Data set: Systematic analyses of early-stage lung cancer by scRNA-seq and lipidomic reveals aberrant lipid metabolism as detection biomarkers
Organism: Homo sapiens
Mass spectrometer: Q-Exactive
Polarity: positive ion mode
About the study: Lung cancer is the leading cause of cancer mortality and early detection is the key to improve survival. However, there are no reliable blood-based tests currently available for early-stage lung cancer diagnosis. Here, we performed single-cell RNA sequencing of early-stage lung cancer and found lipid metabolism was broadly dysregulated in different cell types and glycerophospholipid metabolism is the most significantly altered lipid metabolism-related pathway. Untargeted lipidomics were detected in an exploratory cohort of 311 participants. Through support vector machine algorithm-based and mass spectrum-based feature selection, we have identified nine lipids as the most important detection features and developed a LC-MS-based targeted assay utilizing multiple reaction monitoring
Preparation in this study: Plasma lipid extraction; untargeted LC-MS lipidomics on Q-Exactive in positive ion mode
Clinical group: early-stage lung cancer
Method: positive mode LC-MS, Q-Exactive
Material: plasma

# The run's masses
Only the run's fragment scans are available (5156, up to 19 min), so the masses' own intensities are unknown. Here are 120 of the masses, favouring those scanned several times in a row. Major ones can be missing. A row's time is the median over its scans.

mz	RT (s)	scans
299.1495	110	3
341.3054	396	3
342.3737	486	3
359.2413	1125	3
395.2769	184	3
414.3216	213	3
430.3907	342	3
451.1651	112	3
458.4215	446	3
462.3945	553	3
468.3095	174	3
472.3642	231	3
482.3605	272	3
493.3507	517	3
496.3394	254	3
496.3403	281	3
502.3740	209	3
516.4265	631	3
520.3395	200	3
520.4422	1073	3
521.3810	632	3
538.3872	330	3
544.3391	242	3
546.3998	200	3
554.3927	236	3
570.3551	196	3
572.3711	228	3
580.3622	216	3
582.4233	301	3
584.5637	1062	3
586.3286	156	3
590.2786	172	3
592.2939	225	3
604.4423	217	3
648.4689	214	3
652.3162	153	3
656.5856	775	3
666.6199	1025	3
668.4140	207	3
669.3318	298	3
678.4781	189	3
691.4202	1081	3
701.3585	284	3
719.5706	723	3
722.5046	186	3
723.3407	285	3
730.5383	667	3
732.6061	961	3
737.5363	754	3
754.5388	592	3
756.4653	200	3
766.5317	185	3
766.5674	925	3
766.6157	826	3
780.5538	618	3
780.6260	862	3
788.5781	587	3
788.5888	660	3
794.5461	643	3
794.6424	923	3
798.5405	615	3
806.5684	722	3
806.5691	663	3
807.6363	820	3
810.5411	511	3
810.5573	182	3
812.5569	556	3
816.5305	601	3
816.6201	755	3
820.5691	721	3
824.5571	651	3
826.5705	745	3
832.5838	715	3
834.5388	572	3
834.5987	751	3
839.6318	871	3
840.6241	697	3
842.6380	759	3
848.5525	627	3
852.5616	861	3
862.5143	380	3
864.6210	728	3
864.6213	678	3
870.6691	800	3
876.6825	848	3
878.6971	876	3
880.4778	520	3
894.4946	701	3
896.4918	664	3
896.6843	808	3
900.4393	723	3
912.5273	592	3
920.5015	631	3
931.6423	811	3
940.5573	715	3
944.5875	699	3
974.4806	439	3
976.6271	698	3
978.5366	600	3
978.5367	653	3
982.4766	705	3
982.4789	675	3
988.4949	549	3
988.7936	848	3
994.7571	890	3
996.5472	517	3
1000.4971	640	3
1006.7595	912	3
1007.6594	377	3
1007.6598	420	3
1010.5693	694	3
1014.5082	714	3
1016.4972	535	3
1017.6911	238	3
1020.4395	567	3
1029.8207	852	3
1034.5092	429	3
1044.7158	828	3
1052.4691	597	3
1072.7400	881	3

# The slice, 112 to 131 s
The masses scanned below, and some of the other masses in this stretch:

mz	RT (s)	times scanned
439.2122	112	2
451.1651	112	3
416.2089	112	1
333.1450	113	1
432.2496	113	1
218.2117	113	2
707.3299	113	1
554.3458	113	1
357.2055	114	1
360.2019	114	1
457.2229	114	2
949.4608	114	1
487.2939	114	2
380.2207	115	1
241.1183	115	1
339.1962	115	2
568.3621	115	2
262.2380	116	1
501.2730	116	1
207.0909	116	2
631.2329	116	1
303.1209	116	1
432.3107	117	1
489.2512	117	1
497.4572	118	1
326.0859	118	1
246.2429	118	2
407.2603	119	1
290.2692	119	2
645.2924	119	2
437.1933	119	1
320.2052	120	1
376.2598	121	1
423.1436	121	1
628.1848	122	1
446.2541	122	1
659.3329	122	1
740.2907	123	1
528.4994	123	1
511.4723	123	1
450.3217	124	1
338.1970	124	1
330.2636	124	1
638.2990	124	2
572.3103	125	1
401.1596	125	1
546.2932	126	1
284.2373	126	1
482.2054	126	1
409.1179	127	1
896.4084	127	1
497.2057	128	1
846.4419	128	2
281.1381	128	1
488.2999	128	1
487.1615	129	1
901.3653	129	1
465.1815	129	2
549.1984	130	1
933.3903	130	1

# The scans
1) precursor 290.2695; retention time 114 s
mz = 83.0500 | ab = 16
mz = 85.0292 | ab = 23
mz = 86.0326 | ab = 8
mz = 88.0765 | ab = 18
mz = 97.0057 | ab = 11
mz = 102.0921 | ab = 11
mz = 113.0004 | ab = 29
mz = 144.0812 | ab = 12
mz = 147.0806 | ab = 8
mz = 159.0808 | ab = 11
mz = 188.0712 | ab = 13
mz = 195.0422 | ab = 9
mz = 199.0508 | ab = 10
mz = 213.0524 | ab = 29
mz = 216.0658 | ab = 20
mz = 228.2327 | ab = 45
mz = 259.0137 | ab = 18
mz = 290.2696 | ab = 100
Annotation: Tentatively 2-[decyl-[2-(2-hydroxyethoxy)ethyl]amino]ethanol, CCCCCCCCCCN(CCO)CCOCCO or a related isomer (C16H35NO3, [M+H]+).

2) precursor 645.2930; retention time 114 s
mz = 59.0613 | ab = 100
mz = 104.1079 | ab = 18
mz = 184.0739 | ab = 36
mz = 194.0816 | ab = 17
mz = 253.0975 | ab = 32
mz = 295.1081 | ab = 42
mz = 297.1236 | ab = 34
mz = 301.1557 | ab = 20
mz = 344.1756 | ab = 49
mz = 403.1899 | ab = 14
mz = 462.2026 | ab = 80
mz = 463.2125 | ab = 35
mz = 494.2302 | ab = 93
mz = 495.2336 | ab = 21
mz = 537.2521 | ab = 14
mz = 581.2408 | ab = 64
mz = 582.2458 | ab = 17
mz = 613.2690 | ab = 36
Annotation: Mass differences fit CH4O to 613.2690. Fragments with one fitting formula: 104.1079 C5H14NO+, 59.0613 C2H7N2+.

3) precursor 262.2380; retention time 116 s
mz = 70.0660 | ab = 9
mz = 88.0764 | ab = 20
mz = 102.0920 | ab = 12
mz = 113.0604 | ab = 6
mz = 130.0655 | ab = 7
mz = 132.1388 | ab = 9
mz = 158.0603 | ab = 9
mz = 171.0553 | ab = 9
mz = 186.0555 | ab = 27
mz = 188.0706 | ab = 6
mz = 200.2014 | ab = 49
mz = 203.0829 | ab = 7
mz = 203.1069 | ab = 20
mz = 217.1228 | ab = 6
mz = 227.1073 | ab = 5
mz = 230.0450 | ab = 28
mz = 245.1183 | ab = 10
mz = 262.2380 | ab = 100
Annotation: [M+H]+ of C14H31NO3; best candidate, uncertain: 2-[2-(2-hydroxyethoxy)ethyl-octylamino]ethanol, CCCCCCCCN(CCO)CCOCCO.

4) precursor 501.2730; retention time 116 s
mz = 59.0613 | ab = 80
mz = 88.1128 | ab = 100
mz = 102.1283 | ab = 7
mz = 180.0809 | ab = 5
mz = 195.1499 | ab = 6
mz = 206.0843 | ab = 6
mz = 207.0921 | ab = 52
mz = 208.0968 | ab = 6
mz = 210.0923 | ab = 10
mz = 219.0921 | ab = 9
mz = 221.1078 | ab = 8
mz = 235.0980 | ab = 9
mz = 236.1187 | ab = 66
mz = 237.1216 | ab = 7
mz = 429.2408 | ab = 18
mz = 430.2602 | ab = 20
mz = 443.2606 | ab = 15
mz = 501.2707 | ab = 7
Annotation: Ion C27H33N8O2+, likely [M+H]+ of C27H32N8O2; structure open. Confidence 0.92.
Peak assignments:
59.0613 = C2H7N2+
88.1128 = C5H14N+
102.1283 = C6H16N+
180.0809 = C13H10N+
195.1499 = C11H19N2O+
207.0921 = C14H11N2+
210.0923 = C14H12NO+
219.0921 = C15H11N2+
221.1078 = C15H13N2+
235.0980 = C14H11N4+
236.1187 = C15H14N3+
429.2408 = C25H29N6O+ (C2H4N2O lost)
430.2602 = C26H32N5O+ (CHN3O lost)
443.2606 = C26H31N6O+ (CH2N2O lost)
501.2707 = C27H33N8O2+ (precursor)

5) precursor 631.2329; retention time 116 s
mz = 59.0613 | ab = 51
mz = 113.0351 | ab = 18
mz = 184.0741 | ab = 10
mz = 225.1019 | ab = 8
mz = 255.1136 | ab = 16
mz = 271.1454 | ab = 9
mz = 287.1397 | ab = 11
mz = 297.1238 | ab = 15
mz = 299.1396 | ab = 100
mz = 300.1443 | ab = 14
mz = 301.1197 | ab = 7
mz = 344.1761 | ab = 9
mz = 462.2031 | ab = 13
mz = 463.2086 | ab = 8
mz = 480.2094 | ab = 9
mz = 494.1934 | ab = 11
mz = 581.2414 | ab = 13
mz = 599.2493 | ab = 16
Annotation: Fragments with one fitting formula: 59.0613 C2H7N2+.

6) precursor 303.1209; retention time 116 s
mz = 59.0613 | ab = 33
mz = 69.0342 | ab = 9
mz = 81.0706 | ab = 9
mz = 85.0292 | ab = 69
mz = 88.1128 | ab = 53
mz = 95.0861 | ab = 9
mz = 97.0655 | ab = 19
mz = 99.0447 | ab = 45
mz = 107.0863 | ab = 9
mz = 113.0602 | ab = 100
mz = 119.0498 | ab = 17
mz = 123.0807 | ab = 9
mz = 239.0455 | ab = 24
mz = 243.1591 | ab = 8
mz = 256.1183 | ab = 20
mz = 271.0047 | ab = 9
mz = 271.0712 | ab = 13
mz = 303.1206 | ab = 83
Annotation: Fragments with one fitting formula: 107.0863 C8H11+, 95.0861 C7H11+, 88.1128 C5H14N+, 85.0292 C4H5O2+, 81.0706 C6H9+, 59.0613 C2H7N2+.

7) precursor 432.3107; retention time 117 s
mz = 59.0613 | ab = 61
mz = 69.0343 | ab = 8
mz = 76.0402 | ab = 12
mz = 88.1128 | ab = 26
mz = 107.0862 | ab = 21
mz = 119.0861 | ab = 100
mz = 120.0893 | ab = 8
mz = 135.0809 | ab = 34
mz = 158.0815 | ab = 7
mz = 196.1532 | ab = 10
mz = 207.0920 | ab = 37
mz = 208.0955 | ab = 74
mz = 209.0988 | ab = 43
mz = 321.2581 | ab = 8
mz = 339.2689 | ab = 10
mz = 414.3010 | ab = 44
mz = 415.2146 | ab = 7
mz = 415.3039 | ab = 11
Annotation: Composition C26H42NO4+; not identified further. Confidence 0.99.
Peak assignments:
69.0343 = C4H5O+
76.0402 = C2H6NO2+
88.1128 = C5H14N+
107.0862 = C8H11+
119.0861 = C9H11+
135.0809 = C9H11O+
158.0815 = C7H12NO3+
209.0988 = C15H13O+
321.2581 = C24H33+
339.2689 = C24H35O+ (C2H7NO3 lost)
414.3010 = C26H40NO3+ (H2O lost)

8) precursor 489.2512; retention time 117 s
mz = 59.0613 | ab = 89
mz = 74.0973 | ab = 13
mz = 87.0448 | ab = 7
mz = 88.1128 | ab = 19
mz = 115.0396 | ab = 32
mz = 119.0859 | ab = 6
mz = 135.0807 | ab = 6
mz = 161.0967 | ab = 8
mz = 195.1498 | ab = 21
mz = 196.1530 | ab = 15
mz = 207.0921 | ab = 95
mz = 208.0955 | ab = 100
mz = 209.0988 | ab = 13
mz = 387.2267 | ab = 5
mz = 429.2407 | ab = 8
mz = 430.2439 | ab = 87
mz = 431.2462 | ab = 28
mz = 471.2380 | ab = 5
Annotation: Fragments with one fitting formula: 119.0859 C9H11+, 115.0396 C5H7O3+, 88.1128 C5H14N+, 87.0448 C4H7O2+, 74.0973 C4H12N+, 59.0613 C2H7N2+.

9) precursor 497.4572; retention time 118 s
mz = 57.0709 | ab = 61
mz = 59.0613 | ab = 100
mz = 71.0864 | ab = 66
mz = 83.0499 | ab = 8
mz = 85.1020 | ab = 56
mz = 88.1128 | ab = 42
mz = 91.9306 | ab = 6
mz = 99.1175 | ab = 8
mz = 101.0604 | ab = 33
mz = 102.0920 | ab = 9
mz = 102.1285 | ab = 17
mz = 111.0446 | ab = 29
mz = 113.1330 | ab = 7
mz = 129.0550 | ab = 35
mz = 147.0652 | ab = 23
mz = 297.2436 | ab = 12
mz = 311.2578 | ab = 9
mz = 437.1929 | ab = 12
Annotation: Composition C31H61O4+; not identified further. Confidence 0.98. Likely class: Fatty Acyls.
Peak assignments:
57.0709 = C4H9+
71.0864 = C5H11+
83.0499 = C5H7O+
85.1020 = C6H13+
99.1175 = C7H15+
101.0604 = C5H9O2+
111.0446 = C6H7O2+
113.1330 = C8H17+
129.0550 = C6H9O3+
147.0652 = C6H11O4+
297.2436 = C18H33O3+
311.2578 = C19H35O3+

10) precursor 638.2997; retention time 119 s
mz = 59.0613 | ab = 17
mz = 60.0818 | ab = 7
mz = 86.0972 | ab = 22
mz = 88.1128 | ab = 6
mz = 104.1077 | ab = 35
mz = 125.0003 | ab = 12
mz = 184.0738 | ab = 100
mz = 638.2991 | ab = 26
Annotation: Fragments with one fitting formula: 104.1077 C5H14NO+, 88.1128 C5H14N+, 86.0972 C5H12N+, 60.0818 C3H10N+, 59.0613 C2H7N2+.

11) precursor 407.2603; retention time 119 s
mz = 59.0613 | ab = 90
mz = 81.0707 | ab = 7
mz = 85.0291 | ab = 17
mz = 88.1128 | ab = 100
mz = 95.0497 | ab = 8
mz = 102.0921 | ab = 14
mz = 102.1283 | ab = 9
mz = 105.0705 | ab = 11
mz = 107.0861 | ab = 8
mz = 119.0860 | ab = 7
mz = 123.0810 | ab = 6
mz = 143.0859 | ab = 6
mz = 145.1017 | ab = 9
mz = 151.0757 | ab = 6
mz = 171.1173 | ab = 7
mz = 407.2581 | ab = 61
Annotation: Fragments with one fitting formula: 145.1017 C11H13+, 143.0859 C11H11+, 119.0860 C9H11+, 107.0861 C8H11+, 105.0705 C8H9+, 102.1283 C6H16N+, 88.1128 C5H14N+, 85.0291 C4H5O2+, 81.0707 C6H9+, 59.0613 C2H7N2+.

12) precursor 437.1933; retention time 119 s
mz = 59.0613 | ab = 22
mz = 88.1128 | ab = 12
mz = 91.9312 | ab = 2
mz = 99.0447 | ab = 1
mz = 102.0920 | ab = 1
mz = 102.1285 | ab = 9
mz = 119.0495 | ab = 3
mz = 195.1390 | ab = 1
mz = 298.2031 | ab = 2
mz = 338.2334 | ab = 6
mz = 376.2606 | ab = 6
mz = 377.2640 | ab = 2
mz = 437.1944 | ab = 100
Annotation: Fragments with one fitting formula: 102.1285 C6H16N+, 88.1128 C5H14N+, 59.0613 C2H7N2+.

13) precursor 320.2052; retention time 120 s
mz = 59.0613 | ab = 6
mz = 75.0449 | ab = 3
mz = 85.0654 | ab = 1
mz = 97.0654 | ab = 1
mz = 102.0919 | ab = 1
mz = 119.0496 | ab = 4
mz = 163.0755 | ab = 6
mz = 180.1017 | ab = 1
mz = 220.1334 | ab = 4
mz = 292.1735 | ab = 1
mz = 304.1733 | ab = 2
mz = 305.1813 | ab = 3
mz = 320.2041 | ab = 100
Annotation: Fragments with one fitting formula: 75.0449 C3H7O2+, 59.0613 C2H7N2+.

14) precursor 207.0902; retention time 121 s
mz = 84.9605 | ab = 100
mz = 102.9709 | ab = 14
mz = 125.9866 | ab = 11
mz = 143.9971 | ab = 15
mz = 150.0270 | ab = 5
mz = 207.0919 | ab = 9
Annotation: Reads as calcium adduct ion (CaC8H18NONa+). Confidence 0.67.

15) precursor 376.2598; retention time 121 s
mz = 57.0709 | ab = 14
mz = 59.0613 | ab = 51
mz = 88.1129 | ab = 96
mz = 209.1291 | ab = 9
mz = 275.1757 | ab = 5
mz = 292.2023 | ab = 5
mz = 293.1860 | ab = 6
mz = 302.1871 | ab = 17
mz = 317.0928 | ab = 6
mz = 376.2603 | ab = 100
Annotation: Ion C21H34N3O3+, likely [M+H]+ of C21H33N3O3; structure open. A better scan would help confirm this. Confidence 0.70.
Peak assignments:
57.0709 = C4H9+
59.0613 = C2H7N2+
88.1129 = C5H14N+
209.1291 = C11H17N2O2+
275.1757 = C16H23N2O2+
292.2023 = C16H26N3O2+ (C5H8O lost)
293.1860 = C16H25N2O3+ (C5H9N lost)
302.1871 = C17H24N3O2+ (C4H10O lost)
376.2603 = C21H34N3O3+ (precursor)
Chance of each structure for C21H33N3O3 [M+H]+:
CC(C)(C)C(=O)Nc1cc(NC(=O)C(C)(C)C)cc(NC(=O)C(C)(C)C)c1 (0.26)
CC(C)(C)C(=O)c1c(N)c(C(=O)C(C)(C)C)c(N)c(C(=O)C(C)(C)C)c1N (0.05)
CC(C)(C)C(=O)Nc1cccc(NC(=O)C(C)(C)C)c1NC(=O)C(C)(C)C (0.04)
none of these (0.65)

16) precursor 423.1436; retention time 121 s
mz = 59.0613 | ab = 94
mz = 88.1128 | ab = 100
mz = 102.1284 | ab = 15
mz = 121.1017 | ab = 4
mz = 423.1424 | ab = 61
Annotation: Ion formula probably C22H24NaO7+. Another ion of the same compound would help confirm this. Much of the strong signal is not assigned to this ion.

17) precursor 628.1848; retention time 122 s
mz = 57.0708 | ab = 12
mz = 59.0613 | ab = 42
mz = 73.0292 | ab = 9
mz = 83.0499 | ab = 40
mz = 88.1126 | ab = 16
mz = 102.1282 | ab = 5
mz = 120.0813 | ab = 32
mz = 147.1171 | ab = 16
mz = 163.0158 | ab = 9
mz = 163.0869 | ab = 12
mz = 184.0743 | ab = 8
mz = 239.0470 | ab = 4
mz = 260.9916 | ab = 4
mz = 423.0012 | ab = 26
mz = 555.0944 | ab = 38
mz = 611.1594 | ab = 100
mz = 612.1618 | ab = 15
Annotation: Mass differences fit NH3 to 611.1594. Fragments with one fitting formula: 120.0813 C8H10N+, 88.1126 C5H14N+, 73.0292 C3H5O2+, 59.0613 C2H7N2+, 57.0708 C4H9+.

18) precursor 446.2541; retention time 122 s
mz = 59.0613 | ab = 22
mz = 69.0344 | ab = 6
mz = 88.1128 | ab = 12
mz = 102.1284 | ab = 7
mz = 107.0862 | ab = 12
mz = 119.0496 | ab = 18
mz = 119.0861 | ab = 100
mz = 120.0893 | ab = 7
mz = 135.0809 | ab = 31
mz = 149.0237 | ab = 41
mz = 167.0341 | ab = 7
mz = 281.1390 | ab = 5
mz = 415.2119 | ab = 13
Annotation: Ion C25H36NO6+, likely [M+NH4]+ of C25H32O6; structure open. A better scan would help confirm this. Confidence 0.80.
Peak assignments:
69.0344 = C4H5O+
107.0862 = C8H11+
119.0496 = C8H7O+
119.0861 = C9H11+
135.0809 = C9H11O+
149.0237 = C8H5O3+
167.0341 = C8H7O4+
281.1390 = C15H21O5+
415.2119 = C24H31O6+ (CH5N lost)
Chance of each structure for C25H32O6 [M+NH4]+:
Cc1ccc(C2OC(C(O)CO)C3OC(c4ccc(C)c(C)c4)OC(C)C3O2)cc1C (0.11)
Cc1ccc(C2OC3COC(c4ccc(C(C)C)cc4)OC3C(C(O)CO)O2)cc1C (0.07)
Cc1ccc(C2OCC3OC(c4ccc(C(C)C)cc4)OC(C(O)CO)C3O2)cc1C (0.04)
none of these (0.78)

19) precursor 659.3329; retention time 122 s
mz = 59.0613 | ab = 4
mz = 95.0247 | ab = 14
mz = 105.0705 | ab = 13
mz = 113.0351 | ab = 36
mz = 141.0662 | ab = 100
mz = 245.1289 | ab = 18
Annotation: Fragments with one fitting formula: 141.0662 C6H9N2O2+, 105.0705 C8H9+.

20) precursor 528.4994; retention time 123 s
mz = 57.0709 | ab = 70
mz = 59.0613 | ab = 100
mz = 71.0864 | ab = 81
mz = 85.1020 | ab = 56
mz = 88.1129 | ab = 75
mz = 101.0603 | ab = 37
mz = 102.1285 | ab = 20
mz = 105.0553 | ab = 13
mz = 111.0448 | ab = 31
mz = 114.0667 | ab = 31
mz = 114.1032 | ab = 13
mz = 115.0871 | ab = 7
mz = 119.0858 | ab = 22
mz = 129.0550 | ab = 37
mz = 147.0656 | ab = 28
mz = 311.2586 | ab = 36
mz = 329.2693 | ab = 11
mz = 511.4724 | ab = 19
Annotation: Composition C32H66NO4+; not identified further. Confidence 0.95. Likely class: Fatty Acyls.
Peak assignments:
57.0709 = C4H9+
71.0864 = C5H11+
85.1020 = C6H13+
101.0603 = C5H9O2+
105.0553 = C4H9O3+
111.0448 = C6H7O2+
119.0858 = C9H11+
129.0550 = C6H9O3+
147.0656 = C6H11O4+
329.2693 = C19H37O4+
511.4724 = C32H63O4+ (NH3 lost)

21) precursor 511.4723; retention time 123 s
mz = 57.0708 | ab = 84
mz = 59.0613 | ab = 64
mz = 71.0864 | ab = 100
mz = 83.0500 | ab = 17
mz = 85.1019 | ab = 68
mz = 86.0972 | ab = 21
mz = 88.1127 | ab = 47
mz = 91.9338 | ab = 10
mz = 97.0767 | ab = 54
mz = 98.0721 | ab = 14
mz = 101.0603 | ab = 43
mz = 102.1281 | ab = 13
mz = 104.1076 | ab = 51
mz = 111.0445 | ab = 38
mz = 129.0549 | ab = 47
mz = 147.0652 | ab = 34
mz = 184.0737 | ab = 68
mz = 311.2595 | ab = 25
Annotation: Fragments with one fitting formula: 104.1076 C5H14NO+, 102.1281 C6H16N+, 97.0767 C5H9N2+, 88.1127 C5H14N+, 86.0972 C5H12N+, 85.1019 C6H13+, 71.0864 C5H11+, 59.0613 C2H7N2+, 57.0708 C4H9+.

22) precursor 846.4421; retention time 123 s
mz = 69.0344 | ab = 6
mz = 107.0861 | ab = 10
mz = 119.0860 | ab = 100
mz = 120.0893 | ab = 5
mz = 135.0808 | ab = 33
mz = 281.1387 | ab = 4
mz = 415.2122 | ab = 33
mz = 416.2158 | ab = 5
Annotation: Fragments with one fitting formula: 119.0860 C9H11+, 107.0861 C8H11+.

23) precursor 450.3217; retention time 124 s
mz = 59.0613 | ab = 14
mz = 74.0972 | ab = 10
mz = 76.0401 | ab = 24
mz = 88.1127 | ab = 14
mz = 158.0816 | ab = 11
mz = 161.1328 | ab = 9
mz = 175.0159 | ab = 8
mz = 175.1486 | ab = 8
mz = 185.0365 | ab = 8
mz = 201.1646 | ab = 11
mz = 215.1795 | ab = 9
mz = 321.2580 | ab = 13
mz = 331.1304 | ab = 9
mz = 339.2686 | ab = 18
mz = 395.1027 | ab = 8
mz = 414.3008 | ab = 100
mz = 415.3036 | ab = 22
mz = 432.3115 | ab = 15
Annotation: Level 3: C26H43NO5 | [M+H]+ | Glycoursodeoxycholic acid or isomer | CC(CCC(=O)NCC(=O)O)C1CCC2C3C(O)CC4CC(O)CCC4(C)C3CCC12C Could also be glycodeoxycholic acid (CC(CCC(=O)NCC(=O)O)C1CCC2C3CCC4CC(O)CCC4(C)C3CC(O)C12C).
Peak assignments:
76.0401 = C2H6NO2+
158.0816 = C7H12NO3+
161.1328 = C12H17+
175.1486 = C13H19+
201.1646 = C15H21+
215.1795 = C16H23+
321.2580 = C24H33+
339.2686 = C24H35O+
414.3008 = C26H40NO3+ (2 H2O lost)
432.3115 = C26H42NO4+ (H2O lost)

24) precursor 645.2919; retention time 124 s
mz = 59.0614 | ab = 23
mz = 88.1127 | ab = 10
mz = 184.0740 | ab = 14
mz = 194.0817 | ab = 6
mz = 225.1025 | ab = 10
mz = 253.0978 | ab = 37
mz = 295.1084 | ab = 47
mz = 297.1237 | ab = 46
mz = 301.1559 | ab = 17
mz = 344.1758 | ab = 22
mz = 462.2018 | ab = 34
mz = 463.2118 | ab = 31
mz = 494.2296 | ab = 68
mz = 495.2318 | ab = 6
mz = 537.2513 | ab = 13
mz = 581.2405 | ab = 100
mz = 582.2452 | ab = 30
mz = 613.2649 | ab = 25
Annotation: Ion C35H41N4O8+, likely [M+H]+ of C35H40N4O8; structure open. Confidence 0.76.
Peak assignments:
59.0614 = C2H7N2+
88.1127 = C5H14N+
194.0817 = C10H12NO3+
225.1025 = C14H13N2O+
253.0978 = C15H13N2O2+
295.1084 = C17H15N2O3+
297.1237 = C17H17N2O3+
301.1559 = C17H21N2O3+
344.1758 = C22H22N3O+
494.2296 = C27H32N3O6+
581.2405 = C33H33N4O6+
613.2649 = C34H37N4O7+ (CH4O lost)
Chance of each structure for C35H40N4O8 [M+H]+:
C=CC1=C(C)C(=C(OC)c2[nH]c(C(OC)c3[nH]c(C=C4NC(=O)C(C)=C4C=C)c(C)c3CCC(=O)O)c(CCC(=O)O)c2C)NC1=O (0.19)
none of these (0.81)

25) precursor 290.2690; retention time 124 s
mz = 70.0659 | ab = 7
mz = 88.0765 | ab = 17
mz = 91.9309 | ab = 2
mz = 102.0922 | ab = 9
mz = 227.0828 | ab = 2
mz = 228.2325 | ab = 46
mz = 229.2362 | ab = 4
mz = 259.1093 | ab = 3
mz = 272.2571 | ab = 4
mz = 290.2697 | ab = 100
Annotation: [M+H]+ of C16H35NO3; probably 2-[decyl-[2-(2-hydroxyethoxy)ethyl]amino]ethanol, CCCCCCCCCCN(CCO)CCOCCO or a near isomer. Confidence 0.71.
Peak assignments:
70.0659 = C4H8N+
88.0765 = C4H10NO+
102.0922 = C5H12NO+
228.2325 = C14H30NO+ (C2H6O2 lost)
290.2697 = C16H36NO3+ (precursor)

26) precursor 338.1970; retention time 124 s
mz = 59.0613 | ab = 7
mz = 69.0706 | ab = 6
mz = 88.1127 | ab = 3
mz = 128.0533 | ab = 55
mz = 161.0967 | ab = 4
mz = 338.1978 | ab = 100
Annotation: Ion formula probably C18H28NO5+. The call may need more than this one scan.

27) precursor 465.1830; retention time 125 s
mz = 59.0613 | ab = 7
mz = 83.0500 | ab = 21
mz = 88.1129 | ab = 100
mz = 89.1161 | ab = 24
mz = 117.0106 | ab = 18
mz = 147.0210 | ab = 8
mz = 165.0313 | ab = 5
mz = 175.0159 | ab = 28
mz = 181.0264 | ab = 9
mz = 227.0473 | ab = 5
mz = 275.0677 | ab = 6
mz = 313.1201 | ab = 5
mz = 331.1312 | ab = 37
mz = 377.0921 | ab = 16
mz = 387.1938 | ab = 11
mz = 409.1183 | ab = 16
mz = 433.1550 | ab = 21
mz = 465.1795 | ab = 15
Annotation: Fragments with one fitting formula: 88.1129 C5H14N+, 59.0613 C2H7N2+.

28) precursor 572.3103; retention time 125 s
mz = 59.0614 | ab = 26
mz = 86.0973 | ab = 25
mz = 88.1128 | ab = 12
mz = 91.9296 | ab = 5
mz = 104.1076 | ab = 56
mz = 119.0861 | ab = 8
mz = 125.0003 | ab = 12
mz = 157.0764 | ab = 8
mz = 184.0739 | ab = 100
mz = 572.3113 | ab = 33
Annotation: Fragments with one fitting formula: 157.0764 C10H9N2+, 119.0861 C9H11+, 104.1076 C5H14NO+, 88.1128 C5H14N+, 86.0973 C5H12N+, 59.0614 C2H7N2+.

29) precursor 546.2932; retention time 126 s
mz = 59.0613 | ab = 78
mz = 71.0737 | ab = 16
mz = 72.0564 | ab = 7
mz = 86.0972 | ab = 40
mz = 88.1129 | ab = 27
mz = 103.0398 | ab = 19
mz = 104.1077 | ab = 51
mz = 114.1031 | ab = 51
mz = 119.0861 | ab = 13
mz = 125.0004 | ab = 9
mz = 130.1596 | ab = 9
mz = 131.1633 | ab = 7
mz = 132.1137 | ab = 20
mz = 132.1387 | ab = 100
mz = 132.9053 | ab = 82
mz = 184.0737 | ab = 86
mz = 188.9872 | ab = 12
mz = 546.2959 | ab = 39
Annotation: Fragments with one fitting formula: 132.1387 C7H18NO+, 132.1137 C5H14N3O+, 130.1596 C8H20N+, 119.0861 C9H11+, 104.1077 C5H14NO+, 103.0398 C4H7O3+, 88.1129 C5H14N+, 86.0972 C5H12N+, 59.0613 C2H7N2+.

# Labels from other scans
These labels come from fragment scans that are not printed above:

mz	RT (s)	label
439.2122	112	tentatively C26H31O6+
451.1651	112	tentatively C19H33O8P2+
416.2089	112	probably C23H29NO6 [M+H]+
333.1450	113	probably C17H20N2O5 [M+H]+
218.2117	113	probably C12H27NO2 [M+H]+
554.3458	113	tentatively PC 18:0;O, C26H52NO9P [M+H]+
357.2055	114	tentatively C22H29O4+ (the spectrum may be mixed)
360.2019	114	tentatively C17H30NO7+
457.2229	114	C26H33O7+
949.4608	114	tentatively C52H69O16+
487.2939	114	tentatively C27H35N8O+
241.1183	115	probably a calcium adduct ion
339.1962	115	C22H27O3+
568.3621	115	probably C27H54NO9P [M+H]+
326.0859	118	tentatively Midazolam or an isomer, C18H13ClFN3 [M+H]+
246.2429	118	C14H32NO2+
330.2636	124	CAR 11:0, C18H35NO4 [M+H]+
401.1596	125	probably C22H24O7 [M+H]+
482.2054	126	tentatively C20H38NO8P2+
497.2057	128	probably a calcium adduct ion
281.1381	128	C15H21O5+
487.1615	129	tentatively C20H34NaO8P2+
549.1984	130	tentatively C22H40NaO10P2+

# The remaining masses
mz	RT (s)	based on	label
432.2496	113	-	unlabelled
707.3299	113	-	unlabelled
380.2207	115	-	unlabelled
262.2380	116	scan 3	tentatively 2-[2-(2-hydroxyethoxy)ethyl-octylamino]ethanol, C14H31NO3 [M+H]+, usually a lab contaminant
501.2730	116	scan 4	probably C27H32N8O2 [M+H]+
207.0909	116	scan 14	probably a calcium adduct ion
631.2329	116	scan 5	unlabelled
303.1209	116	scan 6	unlabelled
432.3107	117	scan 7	C26H42NO4+
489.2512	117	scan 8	unlabelled
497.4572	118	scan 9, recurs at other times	C31H61O4+ (perhaps background, or a peak's tail)
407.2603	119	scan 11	unlabelled
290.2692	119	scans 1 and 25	likely 2-[decyl-[2-(2-hydroxyethoxy)ethyl]amino]ethanol or an isomer, C16H35NO3 [M+H]+, usually a lab contaminant
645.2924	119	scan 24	probably C35H40N4O8 [M+H]+
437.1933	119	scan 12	unlabelled
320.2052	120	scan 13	unlabelled
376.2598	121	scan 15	probably C21H33N3O3 [M+H]+
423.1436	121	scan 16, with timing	probably [M+Na]+ of the molecule that gives 401.1596 (C22H24O7)
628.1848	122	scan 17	unlabelled
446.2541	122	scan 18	probably C25H32O6 [M+NH4]+
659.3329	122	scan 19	unlabelled
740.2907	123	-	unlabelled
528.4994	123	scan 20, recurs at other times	C32H66NO4+ (perhaps background, or a peak's tail)
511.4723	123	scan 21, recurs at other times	unlabelled (perhaps background, or a peak's tail)
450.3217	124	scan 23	tentatively Glycoursodeoxycholic acid or an isomer, C26H43NO5 [M+H]+
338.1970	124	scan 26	tentatively C18H28NO5+
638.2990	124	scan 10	unlabelled
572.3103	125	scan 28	unlabelled
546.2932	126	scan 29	unlabelled
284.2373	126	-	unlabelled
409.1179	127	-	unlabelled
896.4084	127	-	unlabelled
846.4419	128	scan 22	unlabelled
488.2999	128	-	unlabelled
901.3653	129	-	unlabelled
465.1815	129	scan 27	unlabelled
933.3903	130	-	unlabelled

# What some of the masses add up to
- At 125 s, 2 masses probably come from one molecule, C22H24O7: 401.1596 [M+H]+ and 423.1436 [M+Na]+.